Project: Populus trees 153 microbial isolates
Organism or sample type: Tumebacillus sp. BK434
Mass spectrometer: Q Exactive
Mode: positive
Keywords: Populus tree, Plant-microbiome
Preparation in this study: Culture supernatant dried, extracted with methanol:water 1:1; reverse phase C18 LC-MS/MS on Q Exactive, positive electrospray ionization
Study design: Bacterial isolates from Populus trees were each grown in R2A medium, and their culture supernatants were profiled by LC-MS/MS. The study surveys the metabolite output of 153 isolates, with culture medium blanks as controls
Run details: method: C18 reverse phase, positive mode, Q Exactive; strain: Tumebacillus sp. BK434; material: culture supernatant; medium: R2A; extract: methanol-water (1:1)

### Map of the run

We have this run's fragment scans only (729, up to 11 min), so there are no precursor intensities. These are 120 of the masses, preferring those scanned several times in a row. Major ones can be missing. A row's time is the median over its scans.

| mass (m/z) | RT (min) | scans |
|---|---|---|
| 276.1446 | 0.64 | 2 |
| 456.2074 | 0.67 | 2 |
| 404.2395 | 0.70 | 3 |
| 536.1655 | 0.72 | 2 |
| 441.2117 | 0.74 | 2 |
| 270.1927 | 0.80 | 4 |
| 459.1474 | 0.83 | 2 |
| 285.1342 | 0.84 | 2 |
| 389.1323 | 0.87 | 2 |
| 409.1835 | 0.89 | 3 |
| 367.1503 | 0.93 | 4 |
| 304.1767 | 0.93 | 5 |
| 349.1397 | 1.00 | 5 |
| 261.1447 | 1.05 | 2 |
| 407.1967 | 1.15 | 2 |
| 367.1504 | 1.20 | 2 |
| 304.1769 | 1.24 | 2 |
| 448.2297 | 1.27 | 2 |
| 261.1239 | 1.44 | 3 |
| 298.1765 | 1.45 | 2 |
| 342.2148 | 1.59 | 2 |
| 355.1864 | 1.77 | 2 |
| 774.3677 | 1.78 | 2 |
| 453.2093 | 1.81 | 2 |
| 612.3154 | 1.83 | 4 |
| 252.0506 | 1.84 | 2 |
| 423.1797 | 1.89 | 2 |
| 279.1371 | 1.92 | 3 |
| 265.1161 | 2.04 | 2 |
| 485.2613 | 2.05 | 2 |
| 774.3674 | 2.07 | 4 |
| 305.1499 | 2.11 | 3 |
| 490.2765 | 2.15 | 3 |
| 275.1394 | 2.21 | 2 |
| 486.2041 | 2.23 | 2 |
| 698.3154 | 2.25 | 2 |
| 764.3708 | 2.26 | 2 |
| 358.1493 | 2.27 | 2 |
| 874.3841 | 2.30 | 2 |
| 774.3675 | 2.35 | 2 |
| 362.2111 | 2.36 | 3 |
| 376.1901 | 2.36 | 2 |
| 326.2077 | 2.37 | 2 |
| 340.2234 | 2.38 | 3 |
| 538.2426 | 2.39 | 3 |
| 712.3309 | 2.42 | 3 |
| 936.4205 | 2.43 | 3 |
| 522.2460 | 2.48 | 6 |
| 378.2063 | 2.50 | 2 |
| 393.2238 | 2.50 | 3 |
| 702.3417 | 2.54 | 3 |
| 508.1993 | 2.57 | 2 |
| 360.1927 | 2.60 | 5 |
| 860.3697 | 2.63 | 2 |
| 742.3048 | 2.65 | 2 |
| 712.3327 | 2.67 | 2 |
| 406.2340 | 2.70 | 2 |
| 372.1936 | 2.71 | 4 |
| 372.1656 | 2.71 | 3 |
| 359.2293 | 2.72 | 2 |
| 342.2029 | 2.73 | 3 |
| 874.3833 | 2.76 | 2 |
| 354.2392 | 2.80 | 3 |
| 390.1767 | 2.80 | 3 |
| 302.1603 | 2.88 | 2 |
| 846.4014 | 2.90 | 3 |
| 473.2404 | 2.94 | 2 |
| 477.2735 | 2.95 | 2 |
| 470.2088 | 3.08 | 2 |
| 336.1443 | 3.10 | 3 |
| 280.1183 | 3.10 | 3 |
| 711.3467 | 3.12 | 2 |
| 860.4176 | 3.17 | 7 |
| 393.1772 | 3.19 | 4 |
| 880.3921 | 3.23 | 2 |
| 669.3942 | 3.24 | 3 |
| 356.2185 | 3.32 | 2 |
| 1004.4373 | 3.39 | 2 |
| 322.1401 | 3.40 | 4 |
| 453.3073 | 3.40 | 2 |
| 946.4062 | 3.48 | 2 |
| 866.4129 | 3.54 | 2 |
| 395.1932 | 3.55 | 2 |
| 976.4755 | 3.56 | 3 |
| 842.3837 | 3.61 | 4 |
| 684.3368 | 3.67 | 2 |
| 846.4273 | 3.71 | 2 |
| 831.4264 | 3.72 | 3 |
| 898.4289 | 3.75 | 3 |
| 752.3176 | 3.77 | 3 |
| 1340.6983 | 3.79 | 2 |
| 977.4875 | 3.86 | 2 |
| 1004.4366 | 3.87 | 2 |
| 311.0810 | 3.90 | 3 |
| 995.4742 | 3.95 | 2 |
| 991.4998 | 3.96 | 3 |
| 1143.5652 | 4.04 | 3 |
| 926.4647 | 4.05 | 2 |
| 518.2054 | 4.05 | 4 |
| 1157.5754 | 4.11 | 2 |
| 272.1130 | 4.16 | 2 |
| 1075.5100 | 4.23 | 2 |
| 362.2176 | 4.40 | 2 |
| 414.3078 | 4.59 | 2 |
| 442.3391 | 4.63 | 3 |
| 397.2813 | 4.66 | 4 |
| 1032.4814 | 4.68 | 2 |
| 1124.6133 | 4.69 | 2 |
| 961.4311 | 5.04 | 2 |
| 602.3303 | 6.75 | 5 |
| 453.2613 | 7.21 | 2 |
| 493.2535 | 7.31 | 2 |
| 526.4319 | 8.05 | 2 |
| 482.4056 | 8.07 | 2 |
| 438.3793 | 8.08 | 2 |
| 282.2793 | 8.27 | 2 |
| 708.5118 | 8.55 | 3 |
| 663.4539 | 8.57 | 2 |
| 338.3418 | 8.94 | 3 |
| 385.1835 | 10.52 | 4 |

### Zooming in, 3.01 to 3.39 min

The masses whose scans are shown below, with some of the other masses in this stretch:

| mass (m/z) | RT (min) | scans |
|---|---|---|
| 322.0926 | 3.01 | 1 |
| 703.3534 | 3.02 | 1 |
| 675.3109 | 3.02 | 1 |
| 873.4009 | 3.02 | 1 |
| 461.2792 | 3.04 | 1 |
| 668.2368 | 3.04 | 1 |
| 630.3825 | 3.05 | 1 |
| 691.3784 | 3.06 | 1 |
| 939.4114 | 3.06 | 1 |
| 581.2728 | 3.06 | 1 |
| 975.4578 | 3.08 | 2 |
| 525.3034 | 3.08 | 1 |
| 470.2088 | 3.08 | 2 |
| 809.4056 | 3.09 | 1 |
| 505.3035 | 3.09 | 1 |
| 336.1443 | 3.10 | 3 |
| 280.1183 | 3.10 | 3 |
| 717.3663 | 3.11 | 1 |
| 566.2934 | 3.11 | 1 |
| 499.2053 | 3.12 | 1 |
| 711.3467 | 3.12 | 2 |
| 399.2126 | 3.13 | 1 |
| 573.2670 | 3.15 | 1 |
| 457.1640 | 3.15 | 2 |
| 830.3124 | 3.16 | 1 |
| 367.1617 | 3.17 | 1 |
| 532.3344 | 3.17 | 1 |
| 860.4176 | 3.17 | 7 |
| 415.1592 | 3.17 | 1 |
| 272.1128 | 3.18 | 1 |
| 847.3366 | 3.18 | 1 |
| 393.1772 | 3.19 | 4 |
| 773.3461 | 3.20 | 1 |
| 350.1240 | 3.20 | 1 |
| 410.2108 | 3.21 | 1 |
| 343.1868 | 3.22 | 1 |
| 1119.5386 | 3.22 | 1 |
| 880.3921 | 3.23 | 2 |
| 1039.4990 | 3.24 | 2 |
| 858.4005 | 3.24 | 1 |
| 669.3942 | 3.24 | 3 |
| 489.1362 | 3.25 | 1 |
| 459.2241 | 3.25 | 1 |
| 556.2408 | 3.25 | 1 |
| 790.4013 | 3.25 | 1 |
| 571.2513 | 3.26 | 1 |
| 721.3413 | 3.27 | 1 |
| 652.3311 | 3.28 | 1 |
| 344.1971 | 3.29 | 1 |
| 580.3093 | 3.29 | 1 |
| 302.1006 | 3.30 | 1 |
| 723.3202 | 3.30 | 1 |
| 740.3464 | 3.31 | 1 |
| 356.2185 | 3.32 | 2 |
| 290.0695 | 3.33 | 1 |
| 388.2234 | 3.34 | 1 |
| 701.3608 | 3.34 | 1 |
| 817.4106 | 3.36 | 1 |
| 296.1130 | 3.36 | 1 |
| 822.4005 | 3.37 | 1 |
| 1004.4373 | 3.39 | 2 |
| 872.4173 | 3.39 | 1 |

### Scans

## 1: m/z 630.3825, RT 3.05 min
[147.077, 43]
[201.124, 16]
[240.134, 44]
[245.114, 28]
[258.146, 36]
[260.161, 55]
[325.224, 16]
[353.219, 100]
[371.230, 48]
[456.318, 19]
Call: Likely formula C28H51N7O9 ([M+H]+, ion C28H52N7O9+). Estimated probability 0.92. Likely class: Carboxylic acids and derivatives.
Peaks: 147.077 C5H11N2O3+; 201.124 C9H17N2O3+; 240.134 C11H18N3O3+; 245.114 C10H17N2O5+; 260.161 C11H22N3O4+; 325.224 C16H29N4O3+; 353.219 C17H29N4O4+; 371.230 C17H31N4O5+

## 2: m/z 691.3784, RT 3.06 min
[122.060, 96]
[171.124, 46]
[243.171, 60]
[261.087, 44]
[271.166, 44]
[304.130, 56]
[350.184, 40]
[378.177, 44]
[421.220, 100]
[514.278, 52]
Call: Small ions: 171.124 C7H15N4O+, 122.060 C7H8NO+. No confident formula. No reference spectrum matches.

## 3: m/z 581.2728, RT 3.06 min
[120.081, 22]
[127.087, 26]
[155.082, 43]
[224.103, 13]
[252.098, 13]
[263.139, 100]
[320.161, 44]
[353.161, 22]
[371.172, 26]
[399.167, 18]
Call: Likely formula C29H36N6O7 ([M+H]+, ion C29H37N6O7+). Estimated probability 0.99. Likely class: Polypeptides.
Peaks: 120.081 C8H10N+; 127.087 C6H11N2O+; 155.082 C7H11N2O2+; 224.103 C10H14N3O3+; 252.098 C11H14N3O4+; 263.139 C14H19N2O3+; 320.161 C16H22N3O4+; 353.161 C19H21N4O3+; 371.172 C19H23N4O4+; 399.167 C20H23N4O5+
Chance of each structure for C29H36N6O7 [M+H]+: 10% NC(=O)CC(NC(=O)C(N)Cc1ccccc1)C(=O)NCC(=O)N1CCCC1C(=O)NC(Cc1ccccc1)C(=O)O (in silico); 90% other

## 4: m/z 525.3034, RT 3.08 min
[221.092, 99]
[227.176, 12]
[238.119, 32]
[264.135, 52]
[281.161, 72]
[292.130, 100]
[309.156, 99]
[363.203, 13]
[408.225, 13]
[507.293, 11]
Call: Ion formula probably C24H41N6O7+. Estimated probability 0.52.
Peaks: 221.092 C11H13N2O3+; 227.176 C12H23N2O2+; 238.119 C11H16N3O3+; 264.135 C13H18N3O3+; 281.161 C13H21N4O3+; 292.130 C14H18N3O4+; 309.156 C14H21N4O4+; 363.203 C18H27N4O4+; 408.225 C19H30N5O5+; 507.293 C24H39N6O6+ (loss of H2O)

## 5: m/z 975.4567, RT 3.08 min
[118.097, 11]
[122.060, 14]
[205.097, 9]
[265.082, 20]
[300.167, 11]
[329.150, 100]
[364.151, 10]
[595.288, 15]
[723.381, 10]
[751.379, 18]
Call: Small ions: 122.060 C7H8NO+, 118.097 C4H12N3O+. No confident formula. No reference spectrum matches.

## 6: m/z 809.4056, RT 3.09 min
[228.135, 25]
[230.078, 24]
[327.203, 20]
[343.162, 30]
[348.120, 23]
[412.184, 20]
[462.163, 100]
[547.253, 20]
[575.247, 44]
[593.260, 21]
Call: No confident formula. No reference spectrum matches.

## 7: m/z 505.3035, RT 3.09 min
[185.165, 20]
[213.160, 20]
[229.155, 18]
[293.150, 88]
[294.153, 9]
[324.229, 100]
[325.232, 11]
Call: [M+H]+ of C26H40N4O6; a weak lead is Neuromedin N (1-4), CCC(C)C(N)C(=O)N1CCCC1C(=O)NC(Cc1ccc(O)cc1)C(=O)NC(C(=O)O)C(C)CC or something close to it. A better scan would help confirm this. Estimated probability 0.51.
Peaks: 185.165 C10H21N2O+; 213.160 C11H21N2O2+; 229.155 C11H21N2O3+; 293.150 C15H21N2O4+; 324.229 C17H30N3O3+

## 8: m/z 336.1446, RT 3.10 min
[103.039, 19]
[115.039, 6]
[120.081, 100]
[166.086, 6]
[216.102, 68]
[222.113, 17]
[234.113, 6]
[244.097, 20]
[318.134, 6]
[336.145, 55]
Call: Ion formula C17H22NO6+; adduct and structure open. Estimated probability 0.97.
Peaks: 103.039 C4H7O3+; 115.039 C5H7O3+; 120.081 C8H10N+; 166.086 C9H12NO2+; 216.102 C13H14NO2+; 222.113 C12H16NO3+; 234.113 C13H16NO3+; 244.097 C14H14NO3+ (loss of C3H8O3); 318.134 C17H20NO5+ (loss of H2O); 336.145 C17H22NO6+ (precursor)

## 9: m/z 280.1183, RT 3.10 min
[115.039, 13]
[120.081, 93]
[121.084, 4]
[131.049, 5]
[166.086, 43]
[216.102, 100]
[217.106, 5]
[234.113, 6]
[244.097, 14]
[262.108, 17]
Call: Ion formula C14H18NO5+; adduct and structure open. Estimated probability 1.00. Likely class: Carboxylic acids and derivatives.
Peaks: 115.039 C5H7O3+; 120.081 C8H10N+; 131.049 C9H7O+; 166.086 C9H12NO2+; 216.102 C13H14NO2+ (loss of CH2O2 + H2O); 234.113 C13H16NO3+ (loss of CH2O2); 244.097 C14H14NO3+ (loss of 2 H2O); 262.108 C14H16NO4+ (loss of H2O)

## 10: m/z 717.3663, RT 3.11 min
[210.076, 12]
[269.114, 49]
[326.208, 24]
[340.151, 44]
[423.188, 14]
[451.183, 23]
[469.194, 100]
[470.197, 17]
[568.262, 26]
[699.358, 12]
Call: Ion formula probably C31H53N6O13+. Estimated probability 0.72.
Peaks: 210.076 C10H12NO4+; 269.114 C12H17N2O5+; 326.208 C16H28N3O4+; 340.151 C15H22N3O6+; 568.262 C25H38N5O10+; 699.358 C31H51N6O12+ (loss of H2O)

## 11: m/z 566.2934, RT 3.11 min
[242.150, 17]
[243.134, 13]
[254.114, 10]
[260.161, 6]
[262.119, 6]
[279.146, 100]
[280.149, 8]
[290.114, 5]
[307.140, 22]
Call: No confident formula. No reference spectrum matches.

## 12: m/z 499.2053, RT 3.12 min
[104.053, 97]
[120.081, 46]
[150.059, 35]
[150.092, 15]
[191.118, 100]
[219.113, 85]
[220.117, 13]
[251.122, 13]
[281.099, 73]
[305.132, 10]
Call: Likely formula C22H34N4O5S2 ([M+H]+, ion C22H35N4O5S2+). Estimated probability 0.78. Likely class: Polypeptides.
Peaks: 104.053 C4H10NS+; 120.081 C8H10N+; 150.059 C5H12NO2S+; 150.092 C9H12NO+; 191.118 C11H15N2O+; 219.113 C12H15N2O2+; 251.122 C13H19N2OS+; 281.099 C10H21N2O3S2+; 305.132 C16H21N2O2S+

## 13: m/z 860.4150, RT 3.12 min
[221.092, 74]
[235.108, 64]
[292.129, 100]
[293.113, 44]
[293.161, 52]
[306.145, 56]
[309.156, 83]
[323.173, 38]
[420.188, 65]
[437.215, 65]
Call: No confident formula. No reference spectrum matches.

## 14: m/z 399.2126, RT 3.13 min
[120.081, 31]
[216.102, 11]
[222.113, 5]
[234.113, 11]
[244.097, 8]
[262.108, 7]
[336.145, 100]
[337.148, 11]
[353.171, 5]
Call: Ion formula probably C19H31N2O7+. Estimated probability 0.55.
Peaks: 120.081 C8H10N+; 216.102 C13H14NO2+; 222.113 C12H16NO3+; 234.113 C13H16NO3+; 336.145 C17H22NO6+; 353.171 C17H25N2O6+ (loss of C2H6O)

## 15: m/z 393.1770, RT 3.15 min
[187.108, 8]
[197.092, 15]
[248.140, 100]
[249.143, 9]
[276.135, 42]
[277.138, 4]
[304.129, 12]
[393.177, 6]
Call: Ion formula probably C18H25N4O6+. Estimated probability 0.77.
Peaks: 187.108 C8H15N2O3+; 197.092 C9H13N2O3+; 248.140 C13H18N3O2+; 276.135 C14H18N3O3+; 304.129 C15H18N3O4+ (loss of C3H7NO2); 393.177 C18H25N4O6+ (precursor)

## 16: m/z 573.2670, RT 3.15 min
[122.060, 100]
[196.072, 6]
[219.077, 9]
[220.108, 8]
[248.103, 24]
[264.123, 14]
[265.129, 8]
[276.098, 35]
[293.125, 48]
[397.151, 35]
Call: Ion formula probably C27H37N6O8+. This ion alone may not settle the call. Estimated probability 0.65.
Peaks: 122.060 C7H8NO+; 196.072 C8H10N3O3+; 219.077 C11H11N2O3+; 220.108 C11H14N3O2+; 248.103 C12H14N3O3+; 264.123 C14H18NO4+; 276.098 C13H14N3O4+; 293.125 C13H17N4O4+; 397.151 C20H21N4O5+

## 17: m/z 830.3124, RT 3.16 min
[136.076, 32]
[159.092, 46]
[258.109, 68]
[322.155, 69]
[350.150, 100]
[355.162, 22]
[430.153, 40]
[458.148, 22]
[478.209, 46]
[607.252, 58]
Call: Small ions: 159.092 C10H11N2+, 136.076 C8H10NO+. Often a marker: 159.092 (tryptophan immonium), 136.076 (tyrosine immonium); isomers are possible. No confident formula. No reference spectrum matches.

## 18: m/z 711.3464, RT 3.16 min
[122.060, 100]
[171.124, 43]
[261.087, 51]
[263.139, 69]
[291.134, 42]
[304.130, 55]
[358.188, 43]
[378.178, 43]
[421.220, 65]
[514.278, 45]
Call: Small ions: 171.124 C7H15N4O+, 122.060 C7H8NO+. Candidate ion formulas, none certain: C34H47N8O9+ 0.11. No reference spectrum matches.

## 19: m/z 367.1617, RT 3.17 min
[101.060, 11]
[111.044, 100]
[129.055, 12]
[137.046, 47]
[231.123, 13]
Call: Likely formula C16H22N4O6 ([M+H]+, ion C16H23N4O6+). Estimated probability 0.95. Likely class: Purine nucleosides.
Peaks: 101.060 C5H9O2+; 111.044 C6H7O2+; 129.055 C6H9O3+; 137.046 C5H5N4O+; 231.123 C11H19O5+

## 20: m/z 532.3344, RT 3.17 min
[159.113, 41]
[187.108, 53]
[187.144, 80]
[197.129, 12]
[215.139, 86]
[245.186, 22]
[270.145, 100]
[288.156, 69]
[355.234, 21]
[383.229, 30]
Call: Ion formula probably C24H46N5O8+. Estimated probability 0.86.
Peaks: 159.113 C7H15N2O2+; 187.108 C8H15N2O3+; 187.144 C9H19N2O2+; 197.129 C10H17N2O2+; 215.139 C10H19N2O3+; 245.186 C12H25N2O3+; 270.145 C12H20N3O4+; 288.156 C12H22N3O5+; 355.234 C17H31N4O4+; 383.229 C18H31N4O5+

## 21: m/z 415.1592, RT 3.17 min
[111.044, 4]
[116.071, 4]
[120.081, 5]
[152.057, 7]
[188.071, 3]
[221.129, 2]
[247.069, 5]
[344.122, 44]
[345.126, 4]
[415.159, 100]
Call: Ion formula probably C18H24N4NaO6+. Estimated probability 0.56.
Peaks: 111.044 C6H7O2+; 116.071 C5H10NO2+; 120.081 C8H10N+; 188.071 C11H10NO2+; 221.129 C12H17N2O2+; 247.069 C10H12N2NaO4+; 344.122 C15H19N3NaO5+ (loss of C3H5NO); 415.159 C18H24N4NaO6+ (precursor)

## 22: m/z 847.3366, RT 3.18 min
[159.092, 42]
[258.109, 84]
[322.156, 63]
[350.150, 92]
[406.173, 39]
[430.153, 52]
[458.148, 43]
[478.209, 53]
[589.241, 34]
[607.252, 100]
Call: Small ions: 159.092 C10H11N2+. Often a marker: 159.092 (tryptophan immonium); isomers are possible. No confident formula. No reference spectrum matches.

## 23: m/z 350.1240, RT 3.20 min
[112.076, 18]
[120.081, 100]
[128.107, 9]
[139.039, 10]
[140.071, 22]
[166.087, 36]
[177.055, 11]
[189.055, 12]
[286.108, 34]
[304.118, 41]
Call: Likely formula C17H19NO7 ([M+H]+, ion C17H20NO7+). Estimated probability 0.97. Likely class: Carboxylic acids and derivatives.
Peaks: 112.076 C6H10NO+; 120.081 C8H10N+; 128.107 C7H14NO+; 139.039 C7H7O3+; 140.071 C7H10NO2+; 166.087 C9H12NO2+; 177.055 C10H9O3+; 189.055 C11H9O3+; 286.108 C16H16NO4+ (loss of CH2O2 + H2O); 304.118 C16H18NO5+ (loss of CH2O2)

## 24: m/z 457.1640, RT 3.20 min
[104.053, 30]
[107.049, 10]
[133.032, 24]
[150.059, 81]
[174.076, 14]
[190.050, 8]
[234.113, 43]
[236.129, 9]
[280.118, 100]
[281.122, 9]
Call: Small ions: 174.076 C7H12NO4+, 107.049 C7H7O+. Candidate ion formulas, none certain: C20H29N2O8S+ 0.22. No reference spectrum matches.

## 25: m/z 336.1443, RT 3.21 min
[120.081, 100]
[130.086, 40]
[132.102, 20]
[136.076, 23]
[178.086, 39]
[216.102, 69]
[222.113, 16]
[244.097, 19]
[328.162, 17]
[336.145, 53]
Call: Ion formula C17H22NO6+; adduct and structure open. Estimated probability 0.97.
Peaks: 120.081 C8H10N+; 130.086 C6H12NO2+; 132.102 C6H14NO2+; 136.076 C8H10NO+; 178.086 C10H12NO2+; 216.102 C13H14NO2+; 222.113 C12H16NO3+; 244.097 C14H14NO3+ (loss of C3H8O3); 336.145 C17H22NO6+ (precursor)

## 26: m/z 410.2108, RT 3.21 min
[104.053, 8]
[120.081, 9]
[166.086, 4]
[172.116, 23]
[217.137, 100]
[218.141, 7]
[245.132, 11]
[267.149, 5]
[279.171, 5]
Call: Likely formula C20H31N3O4S ([M+H]+, ion C20H32N3O4S+). Estimated probability 0.97. Likely class: Polypeptides.
Peaks: 104.053 C4H10NS+; 120.081 C8H10N+; 166.086 C9H12NO2+; 172.116 C9H18NS+; 217.137 C10H21N2OS+; 267.149 C17H19N2O+; 279.171 C15H23N2O3+

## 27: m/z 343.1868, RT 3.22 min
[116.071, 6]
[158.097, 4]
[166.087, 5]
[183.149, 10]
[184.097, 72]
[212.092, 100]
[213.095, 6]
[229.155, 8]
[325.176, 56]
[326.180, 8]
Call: Likely formula C16H26N2O6 ([M+H]+, ion C16H27N2O6+). Estimated probability 0.99.
Peaks: 116.071 C5H10NO2+; 158.097 C11H12N+; 166.087 C9H12NO2+; 183.149 C10H19N2O+; 184.097 C9H14NO3+; 212.092 C10H14NO4+; 229.155 C11H21N2O3+; 325.176 C16H25N2O5+ (loss of H2O)
Chance of each structure for C16H26N2O6 [M+H]+: 7% CCC(C)C(NC(=O)C1CCCN1C(=O)CCCC(=O)O)C(=O)O (in silico); 5% CC(C)CC(NC(=O)C1CCCN1C(=O)CCCC(=O)O)C(=O)O (in silico); 88% other

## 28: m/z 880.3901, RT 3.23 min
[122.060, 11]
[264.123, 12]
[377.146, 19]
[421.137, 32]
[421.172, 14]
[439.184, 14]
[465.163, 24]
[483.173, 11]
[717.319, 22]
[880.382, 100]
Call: Small ions: 122.060 C7H8NO+. No confident formula. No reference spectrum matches.

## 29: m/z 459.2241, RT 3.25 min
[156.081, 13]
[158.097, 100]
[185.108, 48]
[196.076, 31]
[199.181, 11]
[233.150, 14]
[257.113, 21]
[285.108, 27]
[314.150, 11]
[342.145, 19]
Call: Likely formula C23H30N4O6 ([M+H]+, ion C23H31N4O6+). Estimated probability 0.99. Likely class: Carboxylic acids and derivatives.
Peaks: 156.081 C11H10N+; 158.097 C11H12N+; 185.108 C12H13N2+; 196.076 C13H10NO+; 199.181 C11H23N2O+; 233.150 C10H21N2O4+; 257.113 C11H17N2O5+; 285.108 C12H17N2O6+; 314.150 C17H20N3O3+; 342.145 C18H20N3O4+

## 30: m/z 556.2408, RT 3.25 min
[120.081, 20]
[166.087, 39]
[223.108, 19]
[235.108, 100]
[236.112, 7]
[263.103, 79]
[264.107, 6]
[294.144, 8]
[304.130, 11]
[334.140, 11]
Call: Likely formula C27H33N5O8 ([M+H]+, ion C27H34N5O8+). Estimated probability 1.00. Likely class: Polypeptides.
Peaks: 120.081 C8H10N+; 166.087 C9H12NO2+; 223.108 C11H15N2O3+; 235.108 C12H15N2O3+; 263.103 C13H15N2O4+; 294.144 C14H20N3O4+; 304.130 C15H18N3O4+; 334.140 C16H20N3O5+

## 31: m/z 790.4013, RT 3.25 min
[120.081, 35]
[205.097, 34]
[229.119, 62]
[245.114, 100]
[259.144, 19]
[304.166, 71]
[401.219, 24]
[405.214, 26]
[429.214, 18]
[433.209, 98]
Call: Small ions: 120.081 C8H10N+. Often a marker: 120.081 (phenylalanine immonium); isomers are possible. No confident formula. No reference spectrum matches.

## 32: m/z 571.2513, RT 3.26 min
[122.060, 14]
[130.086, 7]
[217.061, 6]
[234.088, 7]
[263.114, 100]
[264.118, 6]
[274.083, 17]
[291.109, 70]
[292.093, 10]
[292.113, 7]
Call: Ion formula probably C27H35N6O8+. Estimated probability 0.56.
Peaks: 122.060 C7H8NO+; 130.086 C6H12NO2+; 217.061 C11H9N2O3+; 234.088 C11H12N3O3+; 263.114 C12H15N4O3+; 274.083 C13H12N3O4+; 291.109 C13H15N4O4+; 292.093 C13H14N3O5+

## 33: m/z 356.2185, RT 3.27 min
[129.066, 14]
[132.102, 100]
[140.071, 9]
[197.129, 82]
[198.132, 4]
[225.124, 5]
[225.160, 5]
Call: Likely formula C17H29N3O5 ([M+H]+, ion C17H30N3O5+). Estimated probability 0.91.
Peaks: 129.066 C5H9N2O2+; 132.102 C6H14NO2+; 140.071 C7H10NO2+; 197.129 C10H17N2O2+; 225.124 C11H17N2O3+; 225.160 C12H21N2O2+

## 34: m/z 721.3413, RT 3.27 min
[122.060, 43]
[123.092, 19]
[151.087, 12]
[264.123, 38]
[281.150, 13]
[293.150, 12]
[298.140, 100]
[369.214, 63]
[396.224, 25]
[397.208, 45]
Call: Small ions: 151.087 C8H11N2O+, 123.092 C7H11N2+, 122.060 C7H8NO+. Candidate ion formulas, none certain: C33H49N6O12+ 0.09. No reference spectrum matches.

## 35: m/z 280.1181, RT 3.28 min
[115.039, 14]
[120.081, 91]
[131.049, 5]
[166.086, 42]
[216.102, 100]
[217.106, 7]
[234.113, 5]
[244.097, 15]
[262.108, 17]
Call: Likely formula C14H17NO5 ([M+H]+, ion C14H18NO5+). Estimated probability 1.00. Likely class: Carboxylic acids and derivatives.
Peaks: 115.039 C5H7O3+; 120.081 C8H10N+; 131.049 C9H7O+; 166.086 C9H12NO2+; 216.102 C13H14NO2+ (loss of CH2O2 + H2O); 234.113 C13H16NO3+ (loss of CH2O2); 244.097 C14H14NO3+ (loss of 2 H2O); 262.108 C14H16NO4+ (loss of H2O)
Chance of each structure for C14H17NO5 [M+H]+: 14% 5-[[(1S)-1-carboxy-2-phenylethyl]amino]-5-oxopentanoic acid, O=C(O)CCCC(=O)NC(Cc1ccccc1)C(=O)O; 4% CC(CC(=O)NC(Cc1ccccc1)C(=O)O)C(=O)O (in silico); 4% CC(CC(=O)O)C(=O)NC(Cc1ccccc1)C(=O)O (in silico); 78% other

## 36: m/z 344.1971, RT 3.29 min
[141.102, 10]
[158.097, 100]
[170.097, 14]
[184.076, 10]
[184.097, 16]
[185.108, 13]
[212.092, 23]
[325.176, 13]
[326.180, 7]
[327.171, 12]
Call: Likely formula C19H25N3O3 ([M+H]+, ion C19H26N3O3+). Estimated probability 0.97. Likely class: Carboxylic acids and derivatives.
Peaks: 141.102 C7H13N2O+; 158.097 C11H12N+; 170.097 C12H12N+; 184.076 C12H10NO+; 184.097 C9H14NO3+; 185.108 C12H13N2+; 327.171 C19H23N2O3+ (loss of NH3)
Chance of each structure for C19H25N3O3 [M+H]+: 11% CCC(C)C(NC(=O)C1Cc2c([nH]c3ccccc23)C(C)N1)C(=O)O (in silico); 3% CC(C)CC(NC(=O)C1Cc2c([nH]c3ccccc23)C(C)N1)C(=O)O (in silico); 86% other

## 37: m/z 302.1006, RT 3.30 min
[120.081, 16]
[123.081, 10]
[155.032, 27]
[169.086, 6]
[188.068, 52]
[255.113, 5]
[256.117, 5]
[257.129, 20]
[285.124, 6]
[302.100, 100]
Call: Likely formula C14H17NO5 ([M+Na]+, ion C14H17NNaO5+). Estimated probability 0.96. Likely class: Carboxylic acids and derivatives.
Peaks: 120.081 C8H10N+; 123.081 C8H11O+; 155.032 C5H8NaO4+; 169.086 C9H13O3+; 188.068 C9H11NNaO2+; 302.100 C14H17NNaO5+ (precursor)

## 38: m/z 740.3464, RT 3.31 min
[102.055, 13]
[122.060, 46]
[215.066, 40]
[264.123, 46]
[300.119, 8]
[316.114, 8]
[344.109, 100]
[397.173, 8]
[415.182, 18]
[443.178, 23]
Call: Small ions: 122.060 C7H8NO+, 102.055 C4H8NO2+. No confident formula. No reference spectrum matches.

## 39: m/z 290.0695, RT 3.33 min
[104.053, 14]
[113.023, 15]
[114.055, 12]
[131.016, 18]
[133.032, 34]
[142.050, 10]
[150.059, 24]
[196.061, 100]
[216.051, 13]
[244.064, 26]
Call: Likely formula C11H15NO6S ([M+H]+, ion C11H16NO6S+). Estimated probability 0.88. Likely class: Carboxylic acids and derivatives.
Peaks: 104.053 C4H10NS+; 113.023 C5H5O3+; 114.055 C5H8NO2+; 131.016 C5H7O2S+; 133.032 C5H9O2S+; 142.050 C6H8NO3+; 150.059 C5H12NO2S+; 196.061 C9H10NO4+ (loss of C2H6O2S); 216.051 C8H10NO6+ (loss of C3H6S); 244.064 C10H14NO4S+ (loss of CH2O2)

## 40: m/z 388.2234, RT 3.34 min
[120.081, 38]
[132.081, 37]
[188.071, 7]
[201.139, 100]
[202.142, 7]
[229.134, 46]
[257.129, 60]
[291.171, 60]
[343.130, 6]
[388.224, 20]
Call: Likely formula C21H29N3O4 ([M+H]+, ion C21H30N3O4+). Estimated probability 0.87. Likely class: Carboxylic acids and derivatives.
Peaks: 120.081 C8H10N+; 132.081 C9H10N+; 188.071 C11H10NO2+; 201.139 C13H17N2+; 229.134 C14H17N2O+; 257.129 C15H17N2O2+; 291.171 C16H23N2O3+ (loss of C5H7NO); 388.224 C21H30N3O4+ (precursor)

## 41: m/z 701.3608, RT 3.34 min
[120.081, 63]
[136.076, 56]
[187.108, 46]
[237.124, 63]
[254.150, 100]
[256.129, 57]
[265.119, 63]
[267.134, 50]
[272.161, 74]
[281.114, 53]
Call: Small ions: 136.076 C8H10NO+, 120.081 C8H10N+. Often a marker: 136.076 (tyrosine immonium), 120.081 (phenylalanine immonium); isomers are possible. Candidate ion formulas, none certain: C32H53N4O13+ 0.10. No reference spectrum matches.

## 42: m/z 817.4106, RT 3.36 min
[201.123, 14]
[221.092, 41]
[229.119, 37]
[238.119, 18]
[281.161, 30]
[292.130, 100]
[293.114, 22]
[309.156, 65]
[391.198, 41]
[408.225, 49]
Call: Ion formula probably C38H57N8O12+. Estimated probability 0.72.
Peaks: 201.123 C9H17N2O3+; 221.092 C11H13N2O3+; 229.119 C10H17N2O4+; 238.119 C11H16N3O3+; 281.161 C13H21N4O3+; 292.130 C14H18N3O4+; 293.114 C14H17N2O5+

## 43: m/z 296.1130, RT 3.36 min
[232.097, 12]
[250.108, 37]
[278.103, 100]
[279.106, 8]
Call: Likely formula C14H17NO6 ([M+H]+, ion C14H18NO6+). Estimated probability 0.94.
Peaks: 232.097 C13H14NO3+ (loss of CH2O2 + H2O); 250.108 C13H16NO4+ (loss of CH2O2); 278.103 C14H16NO5+ (loss of H2O)

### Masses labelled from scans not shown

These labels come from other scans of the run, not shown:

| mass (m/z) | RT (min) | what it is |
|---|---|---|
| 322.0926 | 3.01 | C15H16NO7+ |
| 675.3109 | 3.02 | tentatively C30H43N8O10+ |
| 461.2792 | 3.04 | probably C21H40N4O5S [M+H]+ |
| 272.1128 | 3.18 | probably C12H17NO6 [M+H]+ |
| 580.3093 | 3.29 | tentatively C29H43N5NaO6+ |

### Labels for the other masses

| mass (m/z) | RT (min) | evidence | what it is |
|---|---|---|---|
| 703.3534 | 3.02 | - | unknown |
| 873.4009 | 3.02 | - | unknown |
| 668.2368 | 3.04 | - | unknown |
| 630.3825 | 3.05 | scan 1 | probably C28H51N7O9 [M+H]+ |
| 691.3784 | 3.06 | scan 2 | unknown |
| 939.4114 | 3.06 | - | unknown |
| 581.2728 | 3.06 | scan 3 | probably C29H36N6O7 [M+H]+ |
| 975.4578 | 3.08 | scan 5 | unknown |
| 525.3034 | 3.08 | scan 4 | tentatively C24H41N6O7+ |
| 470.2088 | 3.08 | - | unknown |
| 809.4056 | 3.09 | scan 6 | unknown |
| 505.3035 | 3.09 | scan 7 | tentatively Neuromedin N (1-4) or an isomer, C26H40N4O6 [M+H]+ |
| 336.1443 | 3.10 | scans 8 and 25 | C17H22NO6+ |
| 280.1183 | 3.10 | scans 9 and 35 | probably C14H17NO5 [M+H]+ |
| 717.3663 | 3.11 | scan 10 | tentatively C31H53N6O13+ |
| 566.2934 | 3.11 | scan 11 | unknown |
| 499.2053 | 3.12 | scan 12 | probably C22H34N4O5S2 [M+H]+ |
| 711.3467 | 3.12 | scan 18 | unknown |
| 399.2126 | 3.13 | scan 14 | tentatively C19H31N2O7+ |
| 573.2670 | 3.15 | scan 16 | tentatively C27H37N6O8+ |
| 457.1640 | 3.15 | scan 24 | unknown |
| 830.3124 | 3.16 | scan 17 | unknown |
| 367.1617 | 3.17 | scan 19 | probably C16H22N4O6 [M+H]+ |
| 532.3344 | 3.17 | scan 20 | tentatively C24H46N5O8+ |
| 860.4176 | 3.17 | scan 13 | unknown |
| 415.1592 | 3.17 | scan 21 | tentatively C18H24N4NaO6+ |
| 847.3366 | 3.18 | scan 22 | unknown |
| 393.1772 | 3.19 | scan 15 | tentatively C18H25N4O6+ |
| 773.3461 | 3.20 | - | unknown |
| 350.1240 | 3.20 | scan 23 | probably C17H19NO7 [M+H]+ |
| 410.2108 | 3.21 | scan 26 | probably C20H31N3O4S [M+H]+ |
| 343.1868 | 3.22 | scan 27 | probably C16H26N2O6 [M+H]+ |
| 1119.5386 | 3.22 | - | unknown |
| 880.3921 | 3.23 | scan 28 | unknown |
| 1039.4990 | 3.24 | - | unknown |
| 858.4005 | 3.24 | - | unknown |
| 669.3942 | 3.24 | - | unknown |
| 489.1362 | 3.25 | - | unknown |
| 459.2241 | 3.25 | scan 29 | probably C23H30N4O6 [M+H]+ |
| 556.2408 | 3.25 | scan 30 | probably C27H33N5O8 [M+H]+ |
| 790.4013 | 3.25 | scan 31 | unknown |
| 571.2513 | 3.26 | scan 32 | tentatively C27H35N6O8+ |
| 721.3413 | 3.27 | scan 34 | unknown |
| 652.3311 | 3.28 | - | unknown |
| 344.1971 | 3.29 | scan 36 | probably C19H25N3O3 [M+H]+ |
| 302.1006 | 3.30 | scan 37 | probably C14H17NO5 [M+Na]+ |
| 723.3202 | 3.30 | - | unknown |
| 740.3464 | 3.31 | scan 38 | unknown |
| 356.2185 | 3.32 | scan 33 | probably C17H29N3O5 [M+H]+ |
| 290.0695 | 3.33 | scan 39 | probably C11H15NO6S [M+H]+ |
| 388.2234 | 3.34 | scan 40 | probably C21H29N3O4 [M+H]+ |
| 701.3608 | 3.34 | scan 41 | unknown |
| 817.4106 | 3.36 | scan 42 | tentatively C38H57N8O12+ |
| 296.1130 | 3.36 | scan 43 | probably C14H17NO6 [M+H]+ |
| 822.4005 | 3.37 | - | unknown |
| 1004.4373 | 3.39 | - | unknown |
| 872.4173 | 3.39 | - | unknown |